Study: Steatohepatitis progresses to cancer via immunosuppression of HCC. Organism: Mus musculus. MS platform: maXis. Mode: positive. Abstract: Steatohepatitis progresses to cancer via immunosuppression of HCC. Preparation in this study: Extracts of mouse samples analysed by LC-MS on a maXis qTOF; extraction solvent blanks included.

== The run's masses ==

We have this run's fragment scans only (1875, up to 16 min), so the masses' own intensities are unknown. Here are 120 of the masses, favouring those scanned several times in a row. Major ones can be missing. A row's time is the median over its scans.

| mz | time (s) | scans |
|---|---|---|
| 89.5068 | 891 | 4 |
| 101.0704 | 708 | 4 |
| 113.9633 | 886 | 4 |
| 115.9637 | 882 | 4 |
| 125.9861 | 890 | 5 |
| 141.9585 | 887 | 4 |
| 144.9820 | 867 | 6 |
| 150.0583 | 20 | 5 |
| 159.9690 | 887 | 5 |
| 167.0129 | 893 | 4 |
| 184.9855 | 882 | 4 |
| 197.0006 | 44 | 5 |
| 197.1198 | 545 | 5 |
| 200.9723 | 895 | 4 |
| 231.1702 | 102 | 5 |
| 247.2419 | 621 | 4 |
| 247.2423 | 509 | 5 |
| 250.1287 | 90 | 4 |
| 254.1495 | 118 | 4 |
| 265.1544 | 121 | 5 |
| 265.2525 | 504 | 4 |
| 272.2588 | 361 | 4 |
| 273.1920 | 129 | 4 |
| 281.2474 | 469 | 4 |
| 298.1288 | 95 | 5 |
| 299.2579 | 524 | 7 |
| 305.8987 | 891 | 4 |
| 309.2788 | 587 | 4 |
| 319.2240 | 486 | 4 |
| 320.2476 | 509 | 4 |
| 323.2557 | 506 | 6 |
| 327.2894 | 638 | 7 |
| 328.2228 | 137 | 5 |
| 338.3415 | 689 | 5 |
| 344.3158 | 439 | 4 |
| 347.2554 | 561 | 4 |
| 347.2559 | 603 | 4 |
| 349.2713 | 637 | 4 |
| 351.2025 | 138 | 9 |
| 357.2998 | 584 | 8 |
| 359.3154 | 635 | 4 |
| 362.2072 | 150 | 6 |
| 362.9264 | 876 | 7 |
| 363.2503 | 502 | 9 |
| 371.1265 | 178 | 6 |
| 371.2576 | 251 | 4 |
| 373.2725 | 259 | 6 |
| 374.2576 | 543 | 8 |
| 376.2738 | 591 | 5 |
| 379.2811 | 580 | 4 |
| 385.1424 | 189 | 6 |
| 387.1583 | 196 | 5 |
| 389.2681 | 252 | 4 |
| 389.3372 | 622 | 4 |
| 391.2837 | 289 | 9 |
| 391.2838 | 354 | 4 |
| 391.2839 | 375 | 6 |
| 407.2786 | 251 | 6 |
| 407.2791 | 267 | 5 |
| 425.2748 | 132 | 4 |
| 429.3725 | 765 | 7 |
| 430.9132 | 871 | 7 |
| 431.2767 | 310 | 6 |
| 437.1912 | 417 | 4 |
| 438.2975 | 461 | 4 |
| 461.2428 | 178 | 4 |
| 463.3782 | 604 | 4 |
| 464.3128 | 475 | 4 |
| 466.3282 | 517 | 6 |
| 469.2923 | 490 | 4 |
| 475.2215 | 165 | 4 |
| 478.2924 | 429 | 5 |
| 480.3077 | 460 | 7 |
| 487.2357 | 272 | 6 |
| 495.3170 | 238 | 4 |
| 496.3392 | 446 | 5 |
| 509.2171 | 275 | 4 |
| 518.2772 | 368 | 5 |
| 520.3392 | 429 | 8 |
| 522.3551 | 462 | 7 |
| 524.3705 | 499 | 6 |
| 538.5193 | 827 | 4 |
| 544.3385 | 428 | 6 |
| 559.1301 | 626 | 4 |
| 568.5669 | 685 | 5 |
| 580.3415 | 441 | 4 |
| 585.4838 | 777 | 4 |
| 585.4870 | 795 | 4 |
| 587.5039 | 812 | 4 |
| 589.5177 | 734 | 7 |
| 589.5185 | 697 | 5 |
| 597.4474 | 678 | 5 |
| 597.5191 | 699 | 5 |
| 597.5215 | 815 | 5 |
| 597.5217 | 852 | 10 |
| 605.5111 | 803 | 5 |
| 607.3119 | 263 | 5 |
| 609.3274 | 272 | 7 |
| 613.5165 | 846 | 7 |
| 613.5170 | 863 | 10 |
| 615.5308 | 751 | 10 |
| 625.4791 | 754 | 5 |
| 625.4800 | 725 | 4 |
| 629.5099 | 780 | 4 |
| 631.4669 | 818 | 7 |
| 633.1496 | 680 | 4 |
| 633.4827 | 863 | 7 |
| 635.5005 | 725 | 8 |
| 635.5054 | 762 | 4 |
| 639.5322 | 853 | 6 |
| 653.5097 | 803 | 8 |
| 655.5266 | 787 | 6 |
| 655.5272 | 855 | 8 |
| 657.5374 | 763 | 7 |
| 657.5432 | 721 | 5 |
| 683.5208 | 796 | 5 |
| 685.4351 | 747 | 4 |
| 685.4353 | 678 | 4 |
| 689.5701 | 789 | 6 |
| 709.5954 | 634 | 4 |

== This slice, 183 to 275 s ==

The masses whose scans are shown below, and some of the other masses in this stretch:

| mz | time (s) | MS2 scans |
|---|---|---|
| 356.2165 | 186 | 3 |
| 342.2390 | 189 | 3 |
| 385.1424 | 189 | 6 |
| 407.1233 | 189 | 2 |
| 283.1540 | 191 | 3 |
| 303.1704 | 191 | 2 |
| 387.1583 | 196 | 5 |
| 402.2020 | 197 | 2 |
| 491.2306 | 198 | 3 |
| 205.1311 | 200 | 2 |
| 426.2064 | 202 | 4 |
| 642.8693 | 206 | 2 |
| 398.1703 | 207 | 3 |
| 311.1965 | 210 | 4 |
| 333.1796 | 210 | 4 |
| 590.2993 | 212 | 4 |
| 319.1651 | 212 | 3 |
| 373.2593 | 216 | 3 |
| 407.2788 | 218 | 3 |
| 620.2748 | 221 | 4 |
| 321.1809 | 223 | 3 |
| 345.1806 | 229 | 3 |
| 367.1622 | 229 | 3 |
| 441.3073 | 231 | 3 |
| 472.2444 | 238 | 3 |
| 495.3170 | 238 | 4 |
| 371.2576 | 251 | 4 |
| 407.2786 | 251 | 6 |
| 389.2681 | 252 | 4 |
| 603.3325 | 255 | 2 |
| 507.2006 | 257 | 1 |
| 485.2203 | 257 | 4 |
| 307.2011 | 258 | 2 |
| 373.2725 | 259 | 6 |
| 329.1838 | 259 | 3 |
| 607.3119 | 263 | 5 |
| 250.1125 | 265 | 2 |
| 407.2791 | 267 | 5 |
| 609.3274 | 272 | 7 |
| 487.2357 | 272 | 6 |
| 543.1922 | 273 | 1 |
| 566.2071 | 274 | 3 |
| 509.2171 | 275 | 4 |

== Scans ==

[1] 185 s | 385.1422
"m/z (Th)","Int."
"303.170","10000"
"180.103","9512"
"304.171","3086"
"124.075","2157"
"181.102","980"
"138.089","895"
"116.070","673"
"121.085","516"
Low-mass fragments fit 121.085 C5H13O3+, 116.070 C5H10NO2+.

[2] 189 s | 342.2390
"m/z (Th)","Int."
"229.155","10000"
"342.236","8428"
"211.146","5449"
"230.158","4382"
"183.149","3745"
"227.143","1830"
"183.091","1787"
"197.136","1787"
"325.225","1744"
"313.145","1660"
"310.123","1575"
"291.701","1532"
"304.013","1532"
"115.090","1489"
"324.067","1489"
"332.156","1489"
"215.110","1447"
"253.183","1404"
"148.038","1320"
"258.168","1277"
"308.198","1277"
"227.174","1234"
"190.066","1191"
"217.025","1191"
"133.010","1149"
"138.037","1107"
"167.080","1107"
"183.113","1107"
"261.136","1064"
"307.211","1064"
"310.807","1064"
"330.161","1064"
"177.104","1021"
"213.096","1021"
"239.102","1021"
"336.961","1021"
Ion formula C17H32N3O4+; adduct and structure open. A better scan would help confirm this.

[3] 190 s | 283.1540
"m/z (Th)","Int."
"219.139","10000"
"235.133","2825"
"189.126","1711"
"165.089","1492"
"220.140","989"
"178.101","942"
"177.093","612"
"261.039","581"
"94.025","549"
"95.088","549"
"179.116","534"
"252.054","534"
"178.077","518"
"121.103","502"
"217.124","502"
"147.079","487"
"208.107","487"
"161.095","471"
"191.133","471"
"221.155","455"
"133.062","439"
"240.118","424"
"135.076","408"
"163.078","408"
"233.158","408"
Ion C15H23O5+, likely [M+H]+ of C15H22O5; structure open. Estimated probability 0.90.
Peaks: 235.133 C14H19O3+ (CH4O2 lost); 221.155 C14H21O2+ (CH2O3 lost); 219.139 C14H19O2+ (CH2O2 + H2O lost); 189.126 C13H17O+ (C2H6O4 lost); 165.089 C10H13O2+; 161.095 C11H13O+; 147.079 C10H11O+; 121.103 C9H13+

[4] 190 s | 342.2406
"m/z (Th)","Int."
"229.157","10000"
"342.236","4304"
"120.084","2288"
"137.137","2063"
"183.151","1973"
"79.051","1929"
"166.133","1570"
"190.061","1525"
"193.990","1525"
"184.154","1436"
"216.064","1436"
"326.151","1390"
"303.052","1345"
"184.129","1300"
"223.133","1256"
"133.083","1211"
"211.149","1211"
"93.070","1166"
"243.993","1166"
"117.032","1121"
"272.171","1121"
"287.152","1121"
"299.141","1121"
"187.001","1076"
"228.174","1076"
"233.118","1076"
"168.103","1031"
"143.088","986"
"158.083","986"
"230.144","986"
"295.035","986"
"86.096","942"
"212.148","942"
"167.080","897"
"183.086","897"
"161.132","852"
[M+H]+ of C17H31N3O4; probably diprotin A, CCC(C)C(N)C(=O)N1CCCC1C(=O)NC(C(=O)O)C(C)CC or a near isomer. Estimated probability 0.82. Class: Carboxylic acids and derivatives. A better scan would help confirm this.
Ranked candidates for C17H31N3O4 [M+H]+: diprotin A, CCC(C)C(N)C(=O)N1CCCC1C(=O)NC(C(=O)O)C(C)CC, p=0.26; Leu-Pro-Ile, CCC(C)C(NC(=O)C1CCCN1C(=O)C(N)CC(C)C)C(=O)O, p=0.05; Ile-Pro-Leu, CCC(C)C(N)C(=O)N1CCCC1C(=O)NC(CC(C)C)C(=O)O, p=0.03; Leu-Pro-Leu, CC(C)CC(N)C(=O)N1CCCC1C(=O)NC(CC(C)C)C(=O)O, p=0.03; other, p=0.63
Peaks: 342.236 precursor; 229.157 C16H21O+; 228.174 C16H22N+; 223.133 C13H19O3+; 211.149 C16H19+; 168.103 C9H14NO2+; 167.080 C8H11N2O2+; 166.133 C9H16N3+; 161.132 C12H17+; 158.083 C7H12NO3+; 93.070 C7H9+; 86.096 C5H12N+

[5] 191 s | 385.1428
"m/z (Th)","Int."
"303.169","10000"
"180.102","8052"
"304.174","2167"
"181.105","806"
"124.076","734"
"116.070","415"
Best ion formula, uncertain: C17H25N2O6S+. A better scan would help confirm this. Estimated probability 0.69.
Peaks: 303.169 C17H23N2O3+ (H2O3S lost); 180.102 C10H14NO2+; 124.076 C7H10NO+; 116.070 C5H10NO2+

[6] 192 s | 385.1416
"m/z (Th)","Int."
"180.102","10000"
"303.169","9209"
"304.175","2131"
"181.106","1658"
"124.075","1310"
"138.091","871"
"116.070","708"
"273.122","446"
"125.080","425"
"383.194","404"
Best ion formula, uncertain: C17H25N2O6S+. A better scan would help confirm this. Estimated probability 0.68.
Peaks: 303.169 C17H23N2O3+ (H2O3S lost); 273.122 C15H17N2O3+; 180.102 C10H14NO2+; 138.091 C8H12NO+; 124.075 C7H10NO+; 116.070 C5H10NO2+

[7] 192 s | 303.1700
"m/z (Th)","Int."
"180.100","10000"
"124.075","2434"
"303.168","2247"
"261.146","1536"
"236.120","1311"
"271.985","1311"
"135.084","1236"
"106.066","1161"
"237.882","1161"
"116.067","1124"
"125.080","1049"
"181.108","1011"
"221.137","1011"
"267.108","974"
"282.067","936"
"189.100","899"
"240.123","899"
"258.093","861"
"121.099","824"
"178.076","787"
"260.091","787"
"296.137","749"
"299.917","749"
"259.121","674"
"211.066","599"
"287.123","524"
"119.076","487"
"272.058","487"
Ion C17H23N2O3+, likely [M+H]+ of C17H22N2O3; structure open. A better scan would help confirm this. Estimated probability 0.77.
Peaks: 303.168 precursor; 261.146 C16H21O3+ (CH2N2 lost); 189.100 C11H13N2O+; 180.100 C10H14NO2+; 124.075 C7H10NO+; 106.066 C7H8N+

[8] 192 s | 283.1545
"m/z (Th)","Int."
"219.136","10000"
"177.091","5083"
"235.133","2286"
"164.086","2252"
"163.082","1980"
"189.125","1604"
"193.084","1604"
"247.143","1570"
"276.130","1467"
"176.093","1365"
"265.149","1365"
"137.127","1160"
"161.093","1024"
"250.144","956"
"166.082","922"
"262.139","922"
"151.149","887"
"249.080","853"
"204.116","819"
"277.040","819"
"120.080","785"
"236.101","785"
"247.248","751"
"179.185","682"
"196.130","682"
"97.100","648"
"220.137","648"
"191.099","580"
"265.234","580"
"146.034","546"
Ion C15H23O5+, likely [M+H]+ of C15H22O5; structure open. Estimated probability 0.80.
Peaks: 235.133 C14H19O3+ (CH4O2 lost); 219.136 C14H19O2+ (CH2O2 + H2O lost); 193.084 C11H13O3+ (C4H10O2 lost); 189.125 C13H17O+ (C2H6O4 lost); 177.091 C11H13O2+; 151.149 C11H19+; 97.100 C7H13+

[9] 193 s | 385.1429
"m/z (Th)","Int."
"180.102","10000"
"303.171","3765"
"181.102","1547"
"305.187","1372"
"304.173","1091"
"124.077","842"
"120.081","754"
Best ion formula, uncertain: C17H25N2O6S+. A better scan would help confirm this. Estimated probability 0.67.
Peaks: 305.187 C17H25N2O3+ (SO3 lost); 303.171 C17H23N2O3+ (H2O3S lost); 180.102 C10H14NO2+; 124.077 C7H10NO+; 120.081 C8H10N+

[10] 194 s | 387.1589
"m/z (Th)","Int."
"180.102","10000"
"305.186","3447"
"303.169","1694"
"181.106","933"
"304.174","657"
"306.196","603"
Formula candidates: C17H27N2O6S+ 0.14.

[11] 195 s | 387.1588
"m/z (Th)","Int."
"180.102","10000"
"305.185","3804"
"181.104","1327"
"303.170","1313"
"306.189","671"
Formula candidates: C17H27N2O6S+ 0.20.

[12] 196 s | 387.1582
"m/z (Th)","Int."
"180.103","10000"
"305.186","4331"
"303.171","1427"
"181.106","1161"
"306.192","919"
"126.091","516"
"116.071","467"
Formula candidates: C17H27N2O6S+ 0.08.

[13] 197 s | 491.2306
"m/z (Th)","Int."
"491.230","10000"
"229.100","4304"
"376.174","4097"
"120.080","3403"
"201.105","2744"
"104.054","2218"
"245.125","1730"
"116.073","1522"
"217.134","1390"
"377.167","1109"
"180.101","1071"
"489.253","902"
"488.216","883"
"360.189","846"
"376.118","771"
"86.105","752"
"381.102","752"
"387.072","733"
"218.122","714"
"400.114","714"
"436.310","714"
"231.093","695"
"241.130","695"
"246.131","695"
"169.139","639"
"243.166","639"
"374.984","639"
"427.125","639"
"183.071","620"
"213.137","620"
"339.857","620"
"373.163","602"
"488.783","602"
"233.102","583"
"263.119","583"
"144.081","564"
Best ion formula, uncertain: C24H35N4O5S+. Estimated probability 0.58.
Ranked candidates for C24H34N4O5S [M+H]+: CSCCC(N)C(=O)N1CCCC1C(=O)NC(Cc1ccccc1)C(=O)N1CCCC1C(=O)O (in silico), p=0.11; other, p=0.89
Peaks: 491.230 precursor; 376.118 C19H22NO5S+; 360.189 C19H26N3O4+; 245.125 C9H17N4O4+; 218.122 C10H20NO2S+; 217.134 C13H17N2O+; 213.137 C14H17N2+; 201.105 C9H17N2OS+; 180.101 C10H14NO2+; 144.081 C10H10N+; 120.080 C8H10N+; 104.054 C4H10NS+

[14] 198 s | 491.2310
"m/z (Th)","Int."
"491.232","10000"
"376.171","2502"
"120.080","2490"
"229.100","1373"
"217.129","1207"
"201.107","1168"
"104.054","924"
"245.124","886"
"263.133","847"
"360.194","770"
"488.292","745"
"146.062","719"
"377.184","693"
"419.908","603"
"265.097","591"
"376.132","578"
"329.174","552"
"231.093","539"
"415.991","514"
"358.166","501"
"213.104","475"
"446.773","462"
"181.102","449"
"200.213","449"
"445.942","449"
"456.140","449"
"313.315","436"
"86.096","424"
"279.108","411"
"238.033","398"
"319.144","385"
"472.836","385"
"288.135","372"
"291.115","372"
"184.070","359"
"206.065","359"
Best ion formula, uncertain: C24H35N4O5S+. Estimated probability 0.58.
Peaks: 491.232 precursor; 376.171 C19H26N3O3S+; 376.132 C18H22N3O4S+; 279.108 C12H15N4O4+; 245.124 C9H17N4O4+; 238.033 C14H8NOS+; 217.129 C8H17N4O3+; 201.107 C9H17N2OS+; 184.070 C7H10N3O3+; 146.062 C6H12NOS+; 120.080 C8H10N+; 104.054 C4H10NS+; 86.096 C5H12N+

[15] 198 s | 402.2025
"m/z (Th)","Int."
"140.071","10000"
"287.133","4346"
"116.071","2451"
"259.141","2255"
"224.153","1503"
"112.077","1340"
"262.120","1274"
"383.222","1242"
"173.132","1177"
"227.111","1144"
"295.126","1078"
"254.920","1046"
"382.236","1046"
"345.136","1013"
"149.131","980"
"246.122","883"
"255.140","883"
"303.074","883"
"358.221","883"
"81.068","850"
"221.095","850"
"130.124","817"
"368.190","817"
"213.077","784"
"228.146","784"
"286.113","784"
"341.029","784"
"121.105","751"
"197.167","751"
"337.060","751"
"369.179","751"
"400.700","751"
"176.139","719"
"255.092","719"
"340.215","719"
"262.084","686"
Best ion formula, uncertain: C21H28N3O5+. Estimated probability 0.57.
Ranked candidates for C21H27N3O5 [M+H]+: CC(=O)N1CCCC1C(=O)NC(Cc1ccccc1)C(=O)N1CCCC1C(=O)O (in silico), p=0.11; other, p=0.89
Peaks: 295.126 C14H19N2O5+; 262.084 C12H12N3O4+; 255.140 C17H19O2+; 255.092 C18H11N2+; 246.122 C13H16N3O2+; 221.095 C16H13O+; 213.077 C10H13O5+; 176.139 C7H18N3O2+; 173.132 C13H17+; 149.131 C11H17+; 140.071 C7H10NO2+; 130.124 C7H16NO+; 116.071 C5H10NO2+; 112.077 C6H10NO+

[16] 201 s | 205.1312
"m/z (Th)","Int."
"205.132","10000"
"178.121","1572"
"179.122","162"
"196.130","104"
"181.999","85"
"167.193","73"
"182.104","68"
Ion formula C10H18N2NaO+; adduct and structure open. Estimated probability 0.94.
Peaks: 205.132 precursor; 178.121 C9H17NNaO+ (HCN lost)

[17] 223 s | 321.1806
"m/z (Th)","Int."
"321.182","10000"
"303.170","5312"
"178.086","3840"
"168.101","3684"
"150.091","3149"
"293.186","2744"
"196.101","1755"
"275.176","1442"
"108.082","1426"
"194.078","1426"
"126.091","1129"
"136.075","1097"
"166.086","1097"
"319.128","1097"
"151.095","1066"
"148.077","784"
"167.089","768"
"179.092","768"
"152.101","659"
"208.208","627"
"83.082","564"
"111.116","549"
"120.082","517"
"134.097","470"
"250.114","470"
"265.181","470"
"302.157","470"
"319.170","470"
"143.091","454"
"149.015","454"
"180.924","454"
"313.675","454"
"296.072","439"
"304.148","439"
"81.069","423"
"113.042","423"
Ion C17H25N2O4+, likely [M+H]+ of C17H24N2O4; structure open. Estimated probability 0.92.
Peaks: 321.182 precursor; 303.170 C17H23N2O3+ (H2O lost); 293.186 C16H25N2O3+ (CO lost); 275.176 C16H23N2O2+ (CH2O2 lost); 265.181 C16H25O3+ (CN2O lost); 178.086 C10H12NO2+; 168.101 C9H14NO2+; 166.086 C9H12NO2+; 150.091 C9H12NO+; 148.077 C9H10NO+; 136.075 C8H10NO+; 134.097 C9H12N+; 126.091 C7H12NO+; 120.082 C8H10N+; 111.116 C8H15+; 108.082 C7H10N+; 81.069 C6H9+

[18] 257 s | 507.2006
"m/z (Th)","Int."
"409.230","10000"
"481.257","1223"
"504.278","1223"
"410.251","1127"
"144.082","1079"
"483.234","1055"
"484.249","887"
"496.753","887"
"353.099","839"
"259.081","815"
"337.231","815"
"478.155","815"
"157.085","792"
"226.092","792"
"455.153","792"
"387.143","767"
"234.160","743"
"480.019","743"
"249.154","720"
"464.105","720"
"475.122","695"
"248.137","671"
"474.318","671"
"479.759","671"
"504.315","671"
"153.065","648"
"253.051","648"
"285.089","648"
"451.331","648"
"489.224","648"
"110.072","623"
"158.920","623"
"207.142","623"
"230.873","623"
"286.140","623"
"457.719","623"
Ion formula C24H36NaO8S+; adduct and structure open. Estimated probability 0.97. Class: Steroids and steroid derivatives. Another ion of the same compound would help confirm this.
Peaks: 409.230 C24H34NaO4+ (H2O4S lost); 353.099 C15H22NaO6S+; 285.089 C15H18NaO2S+; 249.154 C12H25O3S+; 207.142 C10H23O2S+

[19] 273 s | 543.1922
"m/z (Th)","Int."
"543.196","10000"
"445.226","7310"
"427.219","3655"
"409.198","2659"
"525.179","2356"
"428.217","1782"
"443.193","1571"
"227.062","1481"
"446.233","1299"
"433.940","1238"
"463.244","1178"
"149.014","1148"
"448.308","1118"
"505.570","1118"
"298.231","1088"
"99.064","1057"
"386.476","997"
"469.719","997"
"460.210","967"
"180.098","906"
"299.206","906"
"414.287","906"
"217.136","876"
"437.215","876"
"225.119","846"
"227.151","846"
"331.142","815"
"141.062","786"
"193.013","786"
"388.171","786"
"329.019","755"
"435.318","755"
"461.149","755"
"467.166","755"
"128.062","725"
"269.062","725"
Losses from the precursor: H2O to 525.179. Formula candidates: C31H31N2O5S+ 0.18.

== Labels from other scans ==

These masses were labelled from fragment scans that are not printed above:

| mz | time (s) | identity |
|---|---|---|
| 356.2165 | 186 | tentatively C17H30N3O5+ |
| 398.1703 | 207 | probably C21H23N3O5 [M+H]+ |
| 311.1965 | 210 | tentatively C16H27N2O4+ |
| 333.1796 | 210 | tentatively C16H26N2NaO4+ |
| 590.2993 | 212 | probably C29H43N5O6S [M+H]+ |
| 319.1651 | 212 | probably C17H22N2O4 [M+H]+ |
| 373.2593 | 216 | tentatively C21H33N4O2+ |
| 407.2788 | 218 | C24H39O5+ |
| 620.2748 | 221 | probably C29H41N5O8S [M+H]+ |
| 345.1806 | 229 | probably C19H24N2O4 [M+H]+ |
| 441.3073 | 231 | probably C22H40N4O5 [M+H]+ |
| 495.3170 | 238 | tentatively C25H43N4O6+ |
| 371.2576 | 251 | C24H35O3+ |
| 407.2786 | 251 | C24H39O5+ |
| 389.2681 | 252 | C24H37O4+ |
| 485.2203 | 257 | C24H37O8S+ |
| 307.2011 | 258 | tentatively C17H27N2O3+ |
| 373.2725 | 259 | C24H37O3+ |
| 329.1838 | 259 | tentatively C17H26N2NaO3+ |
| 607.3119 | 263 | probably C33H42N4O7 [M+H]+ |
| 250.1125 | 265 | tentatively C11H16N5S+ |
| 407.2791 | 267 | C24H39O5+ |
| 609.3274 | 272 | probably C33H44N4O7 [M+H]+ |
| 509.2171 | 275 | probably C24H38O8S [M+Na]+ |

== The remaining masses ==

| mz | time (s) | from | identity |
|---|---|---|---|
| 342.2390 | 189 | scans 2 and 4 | likely diprotin A or an isomer, C17H31N3O4 [M+H]+ |
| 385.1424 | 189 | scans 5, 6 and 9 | tentatively C17H25N2O6S+ |
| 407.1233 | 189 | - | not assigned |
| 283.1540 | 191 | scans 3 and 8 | probably C15H22O5 [M+H]+ |
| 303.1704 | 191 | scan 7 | probably C17H22N2O3 [M+H]+ |
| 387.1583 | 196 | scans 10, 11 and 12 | not assigned |
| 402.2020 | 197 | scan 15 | tentatively C21H28N3O5+ |
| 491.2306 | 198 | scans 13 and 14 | tentatively C24H35N4O5S+ |
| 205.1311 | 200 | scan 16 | C10H18N2NaO+ |
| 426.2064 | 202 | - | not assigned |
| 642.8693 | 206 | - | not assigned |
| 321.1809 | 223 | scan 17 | probably C17H24N2O4 [M+H]+ |
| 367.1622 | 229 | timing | probably [M+Na]+ of the molecule that gives 345.1806 (C19H24N2O4) |
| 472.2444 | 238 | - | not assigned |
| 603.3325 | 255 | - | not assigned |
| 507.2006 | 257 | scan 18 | probably C24H36NaO8S+ |
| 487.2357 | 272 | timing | probably [M+H]+ of the molecule that gives 509.2171 (C24H38O8S) |
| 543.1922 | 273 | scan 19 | not assigned |
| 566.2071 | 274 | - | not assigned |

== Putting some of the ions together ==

- At 229 s, 2 masses probably come from one molecule, C19H24N2O4: 345.1806 [M+H]+ and 367.1622 [M+Na]+.
- At 275 s, 2 masses probably come from one molecule, C24H38O8S: 509.2171 [M+Na]+ and 487.2357 [M+H]+.